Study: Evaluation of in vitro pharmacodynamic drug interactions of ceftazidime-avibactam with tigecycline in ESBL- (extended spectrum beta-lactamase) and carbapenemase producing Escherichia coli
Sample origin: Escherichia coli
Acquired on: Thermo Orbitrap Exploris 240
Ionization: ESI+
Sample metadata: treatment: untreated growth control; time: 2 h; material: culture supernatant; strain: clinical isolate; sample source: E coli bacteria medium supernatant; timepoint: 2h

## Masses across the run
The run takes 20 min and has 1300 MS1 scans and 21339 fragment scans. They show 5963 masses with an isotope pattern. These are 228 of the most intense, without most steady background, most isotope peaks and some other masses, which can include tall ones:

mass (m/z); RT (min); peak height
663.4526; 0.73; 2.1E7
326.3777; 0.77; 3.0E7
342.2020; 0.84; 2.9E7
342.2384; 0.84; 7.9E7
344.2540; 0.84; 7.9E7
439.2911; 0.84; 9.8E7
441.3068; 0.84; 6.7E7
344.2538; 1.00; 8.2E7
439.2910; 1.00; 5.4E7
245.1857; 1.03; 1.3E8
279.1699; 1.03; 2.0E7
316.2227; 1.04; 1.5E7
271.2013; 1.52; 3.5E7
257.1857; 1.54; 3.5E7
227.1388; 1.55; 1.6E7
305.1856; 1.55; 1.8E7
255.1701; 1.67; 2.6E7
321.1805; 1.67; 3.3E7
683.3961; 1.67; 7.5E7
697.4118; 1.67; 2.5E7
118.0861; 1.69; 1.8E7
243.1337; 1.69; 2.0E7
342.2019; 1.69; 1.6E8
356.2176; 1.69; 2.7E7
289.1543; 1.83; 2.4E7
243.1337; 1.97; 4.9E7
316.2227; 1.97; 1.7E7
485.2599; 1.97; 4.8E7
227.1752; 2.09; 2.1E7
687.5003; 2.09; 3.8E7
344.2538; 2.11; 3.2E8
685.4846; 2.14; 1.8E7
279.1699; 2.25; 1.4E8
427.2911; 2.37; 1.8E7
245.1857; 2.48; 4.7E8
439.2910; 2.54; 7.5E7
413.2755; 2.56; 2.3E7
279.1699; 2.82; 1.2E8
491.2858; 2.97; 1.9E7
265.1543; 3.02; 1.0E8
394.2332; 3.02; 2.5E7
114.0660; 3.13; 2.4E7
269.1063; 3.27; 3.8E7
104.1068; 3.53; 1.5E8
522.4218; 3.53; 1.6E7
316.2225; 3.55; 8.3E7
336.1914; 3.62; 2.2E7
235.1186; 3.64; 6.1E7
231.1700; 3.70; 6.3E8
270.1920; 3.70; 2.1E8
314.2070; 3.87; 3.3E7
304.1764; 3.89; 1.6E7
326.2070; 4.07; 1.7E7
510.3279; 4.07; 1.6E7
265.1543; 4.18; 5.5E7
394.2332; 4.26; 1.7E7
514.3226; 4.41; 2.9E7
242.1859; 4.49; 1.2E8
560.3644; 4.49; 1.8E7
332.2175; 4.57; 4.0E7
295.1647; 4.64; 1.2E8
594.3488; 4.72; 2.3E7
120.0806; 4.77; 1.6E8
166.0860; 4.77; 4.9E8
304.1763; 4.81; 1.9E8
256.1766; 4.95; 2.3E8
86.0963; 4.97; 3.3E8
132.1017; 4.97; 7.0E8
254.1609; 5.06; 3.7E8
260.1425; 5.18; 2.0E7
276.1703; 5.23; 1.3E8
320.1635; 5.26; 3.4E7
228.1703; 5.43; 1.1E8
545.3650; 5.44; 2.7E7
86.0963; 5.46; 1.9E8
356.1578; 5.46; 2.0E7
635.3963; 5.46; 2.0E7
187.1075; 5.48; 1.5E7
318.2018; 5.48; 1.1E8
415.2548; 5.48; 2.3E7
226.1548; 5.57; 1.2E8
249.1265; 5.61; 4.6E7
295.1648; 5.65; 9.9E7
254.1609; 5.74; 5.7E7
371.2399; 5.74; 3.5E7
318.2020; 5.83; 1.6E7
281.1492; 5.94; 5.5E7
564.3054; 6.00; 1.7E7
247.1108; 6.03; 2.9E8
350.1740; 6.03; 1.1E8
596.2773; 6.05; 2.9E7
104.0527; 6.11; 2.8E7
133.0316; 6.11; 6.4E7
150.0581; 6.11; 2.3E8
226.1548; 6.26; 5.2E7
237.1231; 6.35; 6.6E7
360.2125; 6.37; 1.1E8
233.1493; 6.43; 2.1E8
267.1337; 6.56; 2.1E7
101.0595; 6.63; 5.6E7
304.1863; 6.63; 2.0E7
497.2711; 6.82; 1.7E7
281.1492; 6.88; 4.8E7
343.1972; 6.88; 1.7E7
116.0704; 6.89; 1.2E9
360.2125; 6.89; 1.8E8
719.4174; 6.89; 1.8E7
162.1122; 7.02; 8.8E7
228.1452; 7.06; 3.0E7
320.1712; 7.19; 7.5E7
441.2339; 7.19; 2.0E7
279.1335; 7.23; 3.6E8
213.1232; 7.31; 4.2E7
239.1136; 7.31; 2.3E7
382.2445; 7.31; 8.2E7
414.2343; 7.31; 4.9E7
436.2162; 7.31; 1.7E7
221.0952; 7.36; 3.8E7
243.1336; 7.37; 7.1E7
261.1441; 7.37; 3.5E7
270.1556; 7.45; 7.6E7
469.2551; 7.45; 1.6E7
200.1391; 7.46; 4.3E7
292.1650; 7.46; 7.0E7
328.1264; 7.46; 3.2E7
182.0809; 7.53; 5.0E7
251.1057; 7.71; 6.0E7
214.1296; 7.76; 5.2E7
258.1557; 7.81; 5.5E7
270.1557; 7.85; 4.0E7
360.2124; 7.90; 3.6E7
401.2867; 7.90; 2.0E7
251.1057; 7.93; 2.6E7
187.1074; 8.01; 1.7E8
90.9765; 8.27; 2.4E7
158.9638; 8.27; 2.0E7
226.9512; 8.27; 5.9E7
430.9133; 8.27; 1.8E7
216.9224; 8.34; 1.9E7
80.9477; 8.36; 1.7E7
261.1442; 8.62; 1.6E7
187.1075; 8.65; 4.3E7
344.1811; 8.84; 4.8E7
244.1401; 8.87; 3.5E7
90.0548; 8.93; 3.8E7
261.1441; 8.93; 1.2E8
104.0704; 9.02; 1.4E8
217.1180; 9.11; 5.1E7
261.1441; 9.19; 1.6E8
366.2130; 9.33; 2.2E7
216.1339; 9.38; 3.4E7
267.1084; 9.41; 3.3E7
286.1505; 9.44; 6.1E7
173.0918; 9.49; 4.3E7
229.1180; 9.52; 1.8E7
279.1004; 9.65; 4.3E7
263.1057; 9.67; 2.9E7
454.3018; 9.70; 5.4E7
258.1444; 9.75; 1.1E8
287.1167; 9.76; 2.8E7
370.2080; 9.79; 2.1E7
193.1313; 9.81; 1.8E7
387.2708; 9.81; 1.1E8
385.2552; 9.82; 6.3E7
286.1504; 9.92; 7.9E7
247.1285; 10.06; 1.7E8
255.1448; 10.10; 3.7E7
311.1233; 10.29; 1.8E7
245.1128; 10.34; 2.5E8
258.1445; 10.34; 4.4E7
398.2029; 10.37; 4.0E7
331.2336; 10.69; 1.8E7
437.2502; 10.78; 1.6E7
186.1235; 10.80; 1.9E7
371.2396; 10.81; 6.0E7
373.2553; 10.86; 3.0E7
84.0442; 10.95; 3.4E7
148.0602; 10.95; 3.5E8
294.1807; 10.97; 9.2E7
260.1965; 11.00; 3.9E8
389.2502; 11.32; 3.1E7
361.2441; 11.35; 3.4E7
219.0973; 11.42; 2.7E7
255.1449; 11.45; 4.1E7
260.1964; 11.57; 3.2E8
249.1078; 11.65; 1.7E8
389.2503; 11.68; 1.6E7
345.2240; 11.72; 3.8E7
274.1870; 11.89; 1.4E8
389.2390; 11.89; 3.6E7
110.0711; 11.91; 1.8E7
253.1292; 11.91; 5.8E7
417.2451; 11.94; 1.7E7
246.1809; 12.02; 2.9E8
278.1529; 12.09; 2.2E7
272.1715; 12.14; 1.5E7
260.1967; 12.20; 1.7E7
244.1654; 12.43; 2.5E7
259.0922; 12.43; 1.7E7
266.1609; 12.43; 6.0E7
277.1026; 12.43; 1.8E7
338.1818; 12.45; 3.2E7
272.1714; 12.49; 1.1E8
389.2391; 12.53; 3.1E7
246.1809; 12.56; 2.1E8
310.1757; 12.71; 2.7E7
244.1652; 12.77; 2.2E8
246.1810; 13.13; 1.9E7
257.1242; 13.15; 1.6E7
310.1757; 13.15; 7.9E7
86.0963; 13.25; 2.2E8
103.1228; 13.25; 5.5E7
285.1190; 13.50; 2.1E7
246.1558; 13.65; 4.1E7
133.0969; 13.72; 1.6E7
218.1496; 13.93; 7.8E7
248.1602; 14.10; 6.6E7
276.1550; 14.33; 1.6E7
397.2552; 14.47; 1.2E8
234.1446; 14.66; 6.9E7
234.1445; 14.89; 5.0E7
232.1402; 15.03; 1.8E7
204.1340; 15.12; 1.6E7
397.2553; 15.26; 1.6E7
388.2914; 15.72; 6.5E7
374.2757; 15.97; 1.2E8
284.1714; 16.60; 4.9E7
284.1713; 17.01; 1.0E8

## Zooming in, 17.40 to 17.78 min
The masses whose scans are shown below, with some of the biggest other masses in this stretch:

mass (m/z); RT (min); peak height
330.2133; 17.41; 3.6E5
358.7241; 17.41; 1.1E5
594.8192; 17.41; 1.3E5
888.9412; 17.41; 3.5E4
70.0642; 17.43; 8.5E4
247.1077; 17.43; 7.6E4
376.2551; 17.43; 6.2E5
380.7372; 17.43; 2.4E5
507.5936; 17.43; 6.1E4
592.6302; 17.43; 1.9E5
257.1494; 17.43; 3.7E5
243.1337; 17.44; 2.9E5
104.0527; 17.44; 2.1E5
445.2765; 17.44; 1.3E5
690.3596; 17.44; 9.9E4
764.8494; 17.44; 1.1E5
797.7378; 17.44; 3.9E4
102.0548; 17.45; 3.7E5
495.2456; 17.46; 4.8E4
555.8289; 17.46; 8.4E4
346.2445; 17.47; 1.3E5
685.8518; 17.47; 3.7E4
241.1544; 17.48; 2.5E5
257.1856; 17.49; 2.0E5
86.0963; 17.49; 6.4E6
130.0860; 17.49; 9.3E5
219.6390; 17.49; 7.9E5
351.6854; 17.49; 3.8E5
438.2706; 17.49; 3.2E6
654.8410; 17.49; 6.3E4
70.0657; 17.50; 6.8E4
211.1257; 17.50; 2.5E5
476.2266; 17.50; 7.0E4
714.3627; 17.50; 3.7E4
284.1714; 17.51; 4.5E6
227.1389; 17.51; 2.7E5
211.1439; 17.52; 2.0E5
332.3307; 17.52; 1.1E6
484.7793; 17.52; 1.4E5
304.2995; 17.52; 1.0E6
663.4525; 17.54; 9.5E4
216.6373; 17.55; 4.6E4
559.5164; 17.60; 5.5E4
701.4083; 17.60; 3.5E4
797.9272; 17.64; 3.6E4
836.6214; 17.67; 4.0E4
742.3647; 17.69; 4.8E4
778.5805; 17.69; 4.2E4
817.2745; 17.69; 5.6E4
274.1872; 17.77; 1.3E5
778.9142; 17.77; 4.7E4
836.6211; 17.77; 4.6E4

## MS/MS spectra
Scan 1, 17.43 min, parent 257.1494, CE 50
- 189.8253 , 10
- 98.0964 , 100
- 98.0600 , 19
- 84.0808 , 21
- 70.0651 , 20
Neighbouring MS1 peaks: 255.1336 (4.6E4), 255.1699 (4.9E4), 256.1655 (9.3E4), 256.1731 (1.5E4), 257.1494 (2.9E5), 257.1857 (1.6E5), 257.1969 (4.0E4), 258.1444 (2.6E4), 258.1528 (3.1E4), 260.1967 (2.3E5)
Fragment formulas: 98.0964 C6H12N+, 98.0600 C5H8NO+, 84.0808 C5H10N+, 70.0651 C4H8N+. Ion C12H21N2O4+, likely [M+H]+ of C12H20N2O4; structure open. Likely class: Carboxylic acids and derivatives.
Structure candidates for C12H20N2O4 [M+H]+, most likely first: CCC(C)C(NC(=O)CN1CCCC1=O)C(=O)O 0.10; CC(C)CC(NC(=O)C1CCCN1C=O)C(=O)O (in silico) 0.06; CCC(C)C(NC(=O)C1CCCN1C=O)C(=O)O (in silico) 0.05; CC(C)CC(NC(=O)CN1CCCC1=O)C(=O)O 0.03; none of these 0.76

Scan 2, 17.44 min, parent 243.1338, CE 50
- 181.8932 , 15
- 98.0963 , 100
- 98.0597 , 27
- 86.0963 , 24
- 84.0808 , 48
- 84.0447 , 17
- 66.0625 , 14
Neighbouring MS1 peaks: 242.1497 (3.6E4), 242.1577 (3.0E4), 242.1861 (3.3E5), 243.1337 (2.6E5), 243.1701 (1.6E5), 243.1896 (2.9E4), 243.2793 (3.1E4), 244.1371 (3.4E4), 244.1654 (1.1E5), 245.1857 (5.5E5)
The ion is C11H19N2O4+.

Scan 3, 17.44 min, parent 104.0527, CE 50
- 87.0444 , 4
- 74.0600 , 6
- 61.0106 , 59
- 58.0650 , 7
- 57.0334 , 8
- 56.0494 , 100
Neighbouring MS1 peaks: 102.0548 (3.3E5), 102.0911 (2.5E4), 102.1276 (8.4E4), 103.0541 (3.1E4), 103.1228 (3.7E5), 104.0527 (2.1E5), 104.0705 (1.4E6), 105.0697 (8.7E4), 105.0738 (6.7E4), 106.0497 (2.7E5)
The ion is C4H10NS+. Possibly formed in the source.

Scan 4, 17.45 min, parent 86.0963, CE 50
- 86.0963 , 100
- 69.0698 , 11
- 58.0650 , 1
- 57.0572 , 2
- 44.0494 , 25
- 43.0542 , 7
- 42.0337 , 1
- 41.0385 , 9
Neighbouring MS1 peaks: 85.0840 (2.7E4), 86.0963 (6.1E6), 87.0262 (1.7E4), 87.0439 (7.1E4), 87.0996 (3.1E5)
Peaks explained: 69.0698 C5H9+, 44.0494 C2H6N+, 43.0542 C3H7+, 41.0385 C3H5+. The ion is C5H12N+.

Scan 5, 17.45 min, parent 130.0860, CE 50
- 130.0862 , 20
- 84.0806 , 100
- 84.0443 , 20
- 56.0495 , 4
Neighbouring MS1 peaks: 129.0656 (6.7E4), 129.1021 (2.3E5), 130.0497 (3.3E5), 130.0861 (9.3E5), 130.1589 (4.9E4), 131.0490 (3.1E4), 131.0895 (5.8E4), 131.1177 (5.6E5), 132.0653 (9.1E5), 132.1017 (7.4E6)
Ion C6H12NO2+, likely [M+H]+ of C6H11NO2; structure open. Likely class: Carboxylic acids and derivatives.
Structure candidates for C6H11NO2 [M+H]+, most likely first: Pipecolic acid, O=C(O)C1CCCCN1 0.35; none of these 0.65

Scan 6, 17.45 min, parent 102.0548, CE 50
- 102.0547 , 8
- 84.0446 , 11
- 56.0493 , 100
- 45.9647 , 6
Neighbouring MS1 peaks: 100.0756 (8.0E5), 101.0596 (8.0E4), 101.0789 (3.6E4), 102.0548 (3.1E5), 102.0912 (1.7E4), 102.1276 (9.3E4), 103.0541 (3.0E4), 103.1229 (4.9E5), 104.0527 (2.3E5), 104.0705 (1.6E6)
The ion is C4H8NO2+. Possibly formed in the source.

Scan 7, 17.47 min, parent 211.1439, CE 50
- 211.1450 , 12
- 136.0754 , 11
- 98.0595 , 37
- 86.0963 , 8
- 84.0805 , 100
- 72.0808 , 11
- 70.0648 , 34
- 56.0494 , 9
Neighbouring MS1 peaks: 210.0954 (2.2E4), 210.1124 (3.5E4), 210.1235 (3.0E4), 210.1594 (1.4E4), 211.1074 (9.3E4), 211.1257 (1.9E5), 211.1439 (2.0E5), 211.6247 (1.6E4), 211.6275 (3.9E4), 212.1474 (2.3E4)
Fragment formulas: 98.0595 C5H8NO+, 84.0805 C5H10N+. Ion C11H19N2O2+, likely [M+H]+ of C11H18N2O2; structure open.

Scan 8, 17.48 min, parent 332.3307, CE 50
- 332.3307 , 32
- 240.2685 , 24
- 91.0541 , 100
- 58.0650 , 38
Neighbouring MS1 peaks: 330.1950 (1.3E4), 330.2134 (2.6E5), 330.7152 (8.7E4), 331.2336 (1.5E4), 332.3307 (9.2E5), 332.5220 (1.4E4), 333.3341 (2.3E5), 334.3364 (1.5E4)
Fragments: 240.2685 C16H34N+, 91.0541 C7H7+, 58.0650 C3H8N+. [M]+ of C23H42N: Benzyl-dimethyl-tetradecylammonium, CCCCCCCCCCCCCC[N+](C)(C)Cc1ccccc1, or an isomer much like it.

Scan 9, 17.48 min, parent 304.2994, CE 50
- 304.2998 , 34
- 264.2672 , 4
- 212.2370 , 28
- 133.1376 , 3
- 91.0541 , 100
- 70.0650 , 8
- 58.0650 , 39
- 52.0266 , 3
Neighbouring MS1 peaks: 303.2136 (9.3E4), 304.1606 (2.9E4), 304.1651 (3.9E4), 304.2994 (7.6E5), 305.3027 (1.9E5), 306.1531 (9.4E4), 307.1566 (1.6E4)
[M]+ of C21H38N: Benzododecinium, CCCCCCCCCCCC[N+](C)(C)Cc1ccccc1, or an isomer much like it. Likely class: Benzene and substituted derivatives.

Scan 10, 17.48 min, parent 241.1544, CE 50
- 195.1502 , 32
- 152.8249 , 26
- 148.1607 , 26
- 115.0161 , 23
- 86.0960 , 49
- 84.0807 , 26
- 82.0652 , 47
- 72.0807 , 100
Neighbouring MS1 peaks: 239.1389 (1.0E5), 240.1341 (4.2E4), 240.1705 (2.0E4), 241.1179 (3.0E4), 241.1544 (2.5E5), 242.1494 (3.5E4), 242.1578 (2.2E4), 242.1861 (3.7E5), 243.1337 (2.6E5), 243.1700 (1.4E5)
The ion is C12H21N2O3+. Likely class: Carboxylic acids and derivatives.

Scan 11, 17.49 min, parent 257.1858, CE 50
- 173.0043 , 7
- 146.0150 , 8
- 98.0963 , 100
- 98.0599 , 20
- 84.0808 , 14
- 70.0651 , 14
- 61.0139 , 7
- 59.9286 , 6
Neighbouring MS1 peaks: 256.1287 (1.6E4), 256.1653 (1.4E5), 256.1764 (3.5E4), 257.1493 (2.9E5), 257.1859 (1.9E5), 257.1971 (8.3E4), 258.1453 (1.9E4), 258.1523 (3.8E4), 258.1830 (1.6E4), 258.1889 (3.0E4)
The ion is C13H25N2O3+.

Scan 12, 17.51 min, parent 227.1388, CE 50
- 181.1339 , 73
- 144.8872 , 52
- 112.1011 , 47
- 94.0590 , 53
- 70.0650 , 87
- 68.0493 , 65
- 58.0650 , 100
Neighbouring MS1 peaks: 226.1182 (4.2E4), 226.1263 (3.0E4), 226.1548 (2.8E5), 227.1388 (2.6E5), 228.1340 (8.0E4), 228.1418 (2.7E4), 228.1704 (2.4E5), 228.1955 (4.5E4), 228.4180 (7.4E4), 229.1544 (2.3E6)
The ion is C11H19N2O3+.

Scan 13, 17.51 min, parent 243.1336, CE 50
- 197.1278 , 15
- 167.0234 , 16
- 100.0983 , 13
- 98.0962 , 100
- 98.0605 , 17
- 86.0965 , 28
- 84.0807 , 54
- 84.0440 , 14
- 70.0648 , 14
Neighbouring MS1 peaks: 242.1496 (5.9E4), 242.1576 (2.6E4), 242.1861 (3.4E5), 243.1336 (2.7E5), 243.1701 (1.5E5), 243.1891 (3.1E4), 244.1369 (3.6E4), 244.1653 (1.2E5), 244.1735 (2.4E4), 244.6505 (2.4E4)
Peaks explained: 98.0962 C6H12N+, 86.0965 C5H12N+, 84.0807 C5H10N+. The ion is C11H19N2O4+.

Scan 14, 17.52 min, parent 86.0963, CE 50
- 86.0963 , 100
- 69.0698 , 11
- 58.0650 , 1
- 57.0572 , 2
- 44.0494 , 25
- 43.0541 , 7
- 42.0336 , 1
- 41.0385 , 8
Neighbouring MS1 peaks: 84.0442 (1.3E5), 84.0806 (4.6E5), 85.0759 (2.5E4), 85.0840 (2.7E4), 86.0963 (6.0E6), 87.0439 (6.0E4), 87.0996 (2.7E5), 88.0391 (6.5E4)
The ion is C5H12N+.

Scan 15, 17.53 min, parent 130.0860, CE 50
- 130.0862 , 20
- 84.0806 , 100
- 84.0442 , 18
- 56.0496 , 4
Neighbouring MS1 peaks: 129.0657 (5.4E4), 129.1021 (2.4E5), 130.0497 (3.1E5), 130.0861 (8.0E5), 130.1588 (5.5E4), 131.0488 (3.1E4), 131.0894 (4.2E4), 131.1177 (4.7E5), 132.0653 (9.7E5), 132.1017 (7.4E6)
The ion is C6H12NO2+. Likely class: Carboxylic acids and derivatives. Possibly formed in the source.

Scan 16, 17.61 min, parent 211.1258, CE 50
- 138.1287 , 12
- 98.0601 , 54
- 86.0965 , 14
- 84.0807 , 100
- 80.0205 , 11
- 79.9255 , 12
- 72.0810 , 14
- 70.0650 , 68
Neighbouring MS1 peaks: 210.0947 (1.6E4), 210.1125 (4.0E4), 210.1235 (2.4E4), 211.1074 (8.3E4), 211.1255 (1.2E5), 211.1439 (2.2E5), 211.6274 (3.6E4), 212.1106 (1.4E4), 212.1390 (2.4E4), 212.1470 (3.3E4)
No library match. No formula scored well. Fragments with one fitting formula: 86.0965 C5H12N+, 84.0807 C5H10N+, 72.0810 C4H10N+, 70.0650 C4H8N+. Commonly read as 84.0807 (lysine or pipecolate immonium), 70.0650 (proline immonium), though other structures fit. The spectrum may be mixed.

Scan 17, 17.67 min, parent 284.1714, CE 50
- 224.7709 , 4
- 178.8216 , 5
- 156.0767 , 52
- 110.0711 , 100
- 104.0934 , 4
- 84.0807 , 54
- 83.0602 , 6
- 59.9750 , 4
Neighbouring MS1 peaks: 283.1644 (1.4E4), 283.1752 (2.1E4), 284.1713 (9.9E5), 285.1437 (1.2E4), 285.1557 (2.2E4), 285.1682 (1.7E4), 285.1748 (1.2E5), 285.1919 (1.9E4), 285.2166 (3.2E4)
Peaks explained: 156.0767 C6H10N3O2+, 110.0711 C5H8N3+, 84.0807 C5H10N+, 83.0602 C4H7N2+. [M+H]+ of C12H21N5O3; probably lysylhistidine, NCCCCC(N)C(=O)NC(Cc1cnc[nH]1)C(=O)O or a near isomer. Likely class: Carboxylic acids and derivatives.

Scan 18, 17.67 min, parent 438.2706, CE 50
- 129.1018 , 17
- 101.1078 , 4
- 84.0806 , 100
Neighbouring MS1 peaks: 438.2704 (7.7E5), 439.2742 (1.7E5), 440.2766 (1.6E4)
Ion C21H36N5O5+, likely [M+H]+ of C21H35N5O5; structure open.
Structure candidates for C21H35N5O5 [M+H]+, most likely first: Lysyl-tyrosyl-lysine acetate, NCCCCC(N)C(=O)NC(Cc1ccc(O)cc1)C(=O)NC(CCCCN)C(=O)O 0.28; Lys-Lys-Tyr, NCCCCC(N)C(=O)NC(CCCCN)C(=O)NC(Cc1ccc(O)cc1)C(=O)O 0.24; none of these 0.48

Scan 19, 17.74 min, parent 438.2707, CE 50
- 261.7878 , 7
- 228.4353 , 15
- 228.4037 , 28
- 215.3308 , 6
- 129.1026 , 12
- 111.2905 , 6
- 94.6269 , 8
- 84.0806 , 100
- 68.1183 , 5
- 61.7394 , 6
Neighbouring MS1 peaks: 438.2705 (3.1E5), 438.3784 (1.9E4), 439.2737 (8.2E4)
Ion formula probably C21H36N5O5+.
Structure candidates for C21H35N5O5 [M+H]+, most likely first: Lysyl-tyrosyl-lysine acetate, NCCCCC(N)C(=O)NC(Cc1ccc(O)cc1)C(=O)NC(CCCCN)C(=O)O 0.47; none of these 0.53

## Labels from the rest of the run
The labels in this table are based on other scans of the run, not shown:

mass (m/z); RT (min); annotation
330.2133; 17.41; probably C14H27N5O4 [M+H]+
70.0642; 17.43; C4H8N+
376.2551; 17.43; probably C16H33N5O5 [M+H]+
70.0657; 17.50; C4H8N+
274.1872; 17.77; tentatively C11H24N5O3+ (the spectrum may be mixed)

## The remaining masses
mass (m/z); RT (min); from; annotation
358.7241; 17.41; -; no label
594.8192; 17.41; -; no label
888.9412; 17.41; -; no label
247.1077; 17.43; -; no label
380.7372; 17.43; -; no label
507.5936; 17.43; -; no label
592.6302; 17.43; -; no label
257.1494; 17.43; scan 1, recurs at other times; probably C12H20N2O4 [M+H]+ (perhaps background, or a peak's tail)
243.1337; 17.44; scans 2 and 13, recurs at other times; C11H19N2O4+ (perhaps background, or a peak's tail)
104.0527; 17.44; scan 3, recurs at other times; C4H10NS+ (perhaps background, or a peak's tail)
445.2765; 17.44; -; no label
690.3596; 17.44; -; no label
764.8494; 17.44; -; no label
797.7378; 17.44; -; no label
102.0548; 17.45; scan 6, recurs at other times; C4H8NO2+ (perhaps background, or a peak's tail)
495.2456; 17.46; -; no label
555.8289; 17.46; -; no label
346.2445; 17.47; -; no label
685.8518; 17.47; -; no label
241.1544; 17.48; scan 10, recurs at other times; C12H21N2O3+ (perhaps background, or a peak's tail)
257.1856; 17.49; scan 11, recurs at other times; C13H25N2O3+ (perhaps background, or a peak's tail)
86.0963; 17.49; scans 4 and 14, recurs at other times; C5H12N+ (perhaps background, or a peak's tail)
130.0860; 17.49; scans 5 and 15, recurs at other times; probably C6H11NO2 [M+H]+ (perhaps background, or a peak's tail)
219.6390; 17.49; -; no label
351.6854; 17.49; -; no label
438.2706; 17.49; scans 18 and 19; probably C21H35N5O5 [M+H]+
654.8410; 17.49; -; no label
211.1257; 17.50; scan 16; no label
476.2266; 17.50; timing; probably [M+K]+ of the molecule that gives 438.2706 (C21H35N5O5)
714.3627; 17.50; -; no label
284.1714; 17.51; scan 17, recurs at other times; likely lysylhistidine or an isomer, C12H21N5O3 [M+H]+ (perhaps background, or a peak's tail)
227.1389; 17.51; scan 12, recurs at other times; C11H19N2O3+ (perhaps background, or a peak's tail)
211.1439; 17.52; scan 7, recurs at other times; probably C11H18N2O2 [M+H]+ (perhaps background, or a peak's tail)
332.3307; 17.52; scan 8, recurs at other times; Benzyl-dimethyl-tetradecylammonium or an isomer, C23H42N [M]+, usually a lab contaminant (perhaps background, or a peak's tail)
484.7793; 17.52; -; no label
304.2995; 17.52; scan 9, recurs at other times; Benzododecinium or an isomer, C21H38N [M]+, usually a lab contaminant (perhaps background, or a peak's tail)
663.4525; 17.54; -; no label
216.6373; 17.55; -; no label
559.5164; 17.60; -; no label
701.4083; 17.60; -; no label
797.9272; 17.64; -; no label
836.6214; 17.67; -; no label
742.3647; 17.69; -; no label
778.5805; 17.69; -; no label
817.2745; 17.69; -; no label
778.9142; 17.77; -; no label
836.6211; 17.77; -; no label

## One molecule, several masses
- At 17.49 min, 2 masses probably come from one molecule, C21H35N5O5: 438.2706 [M+H]+ and 476.2266 [M+K]+.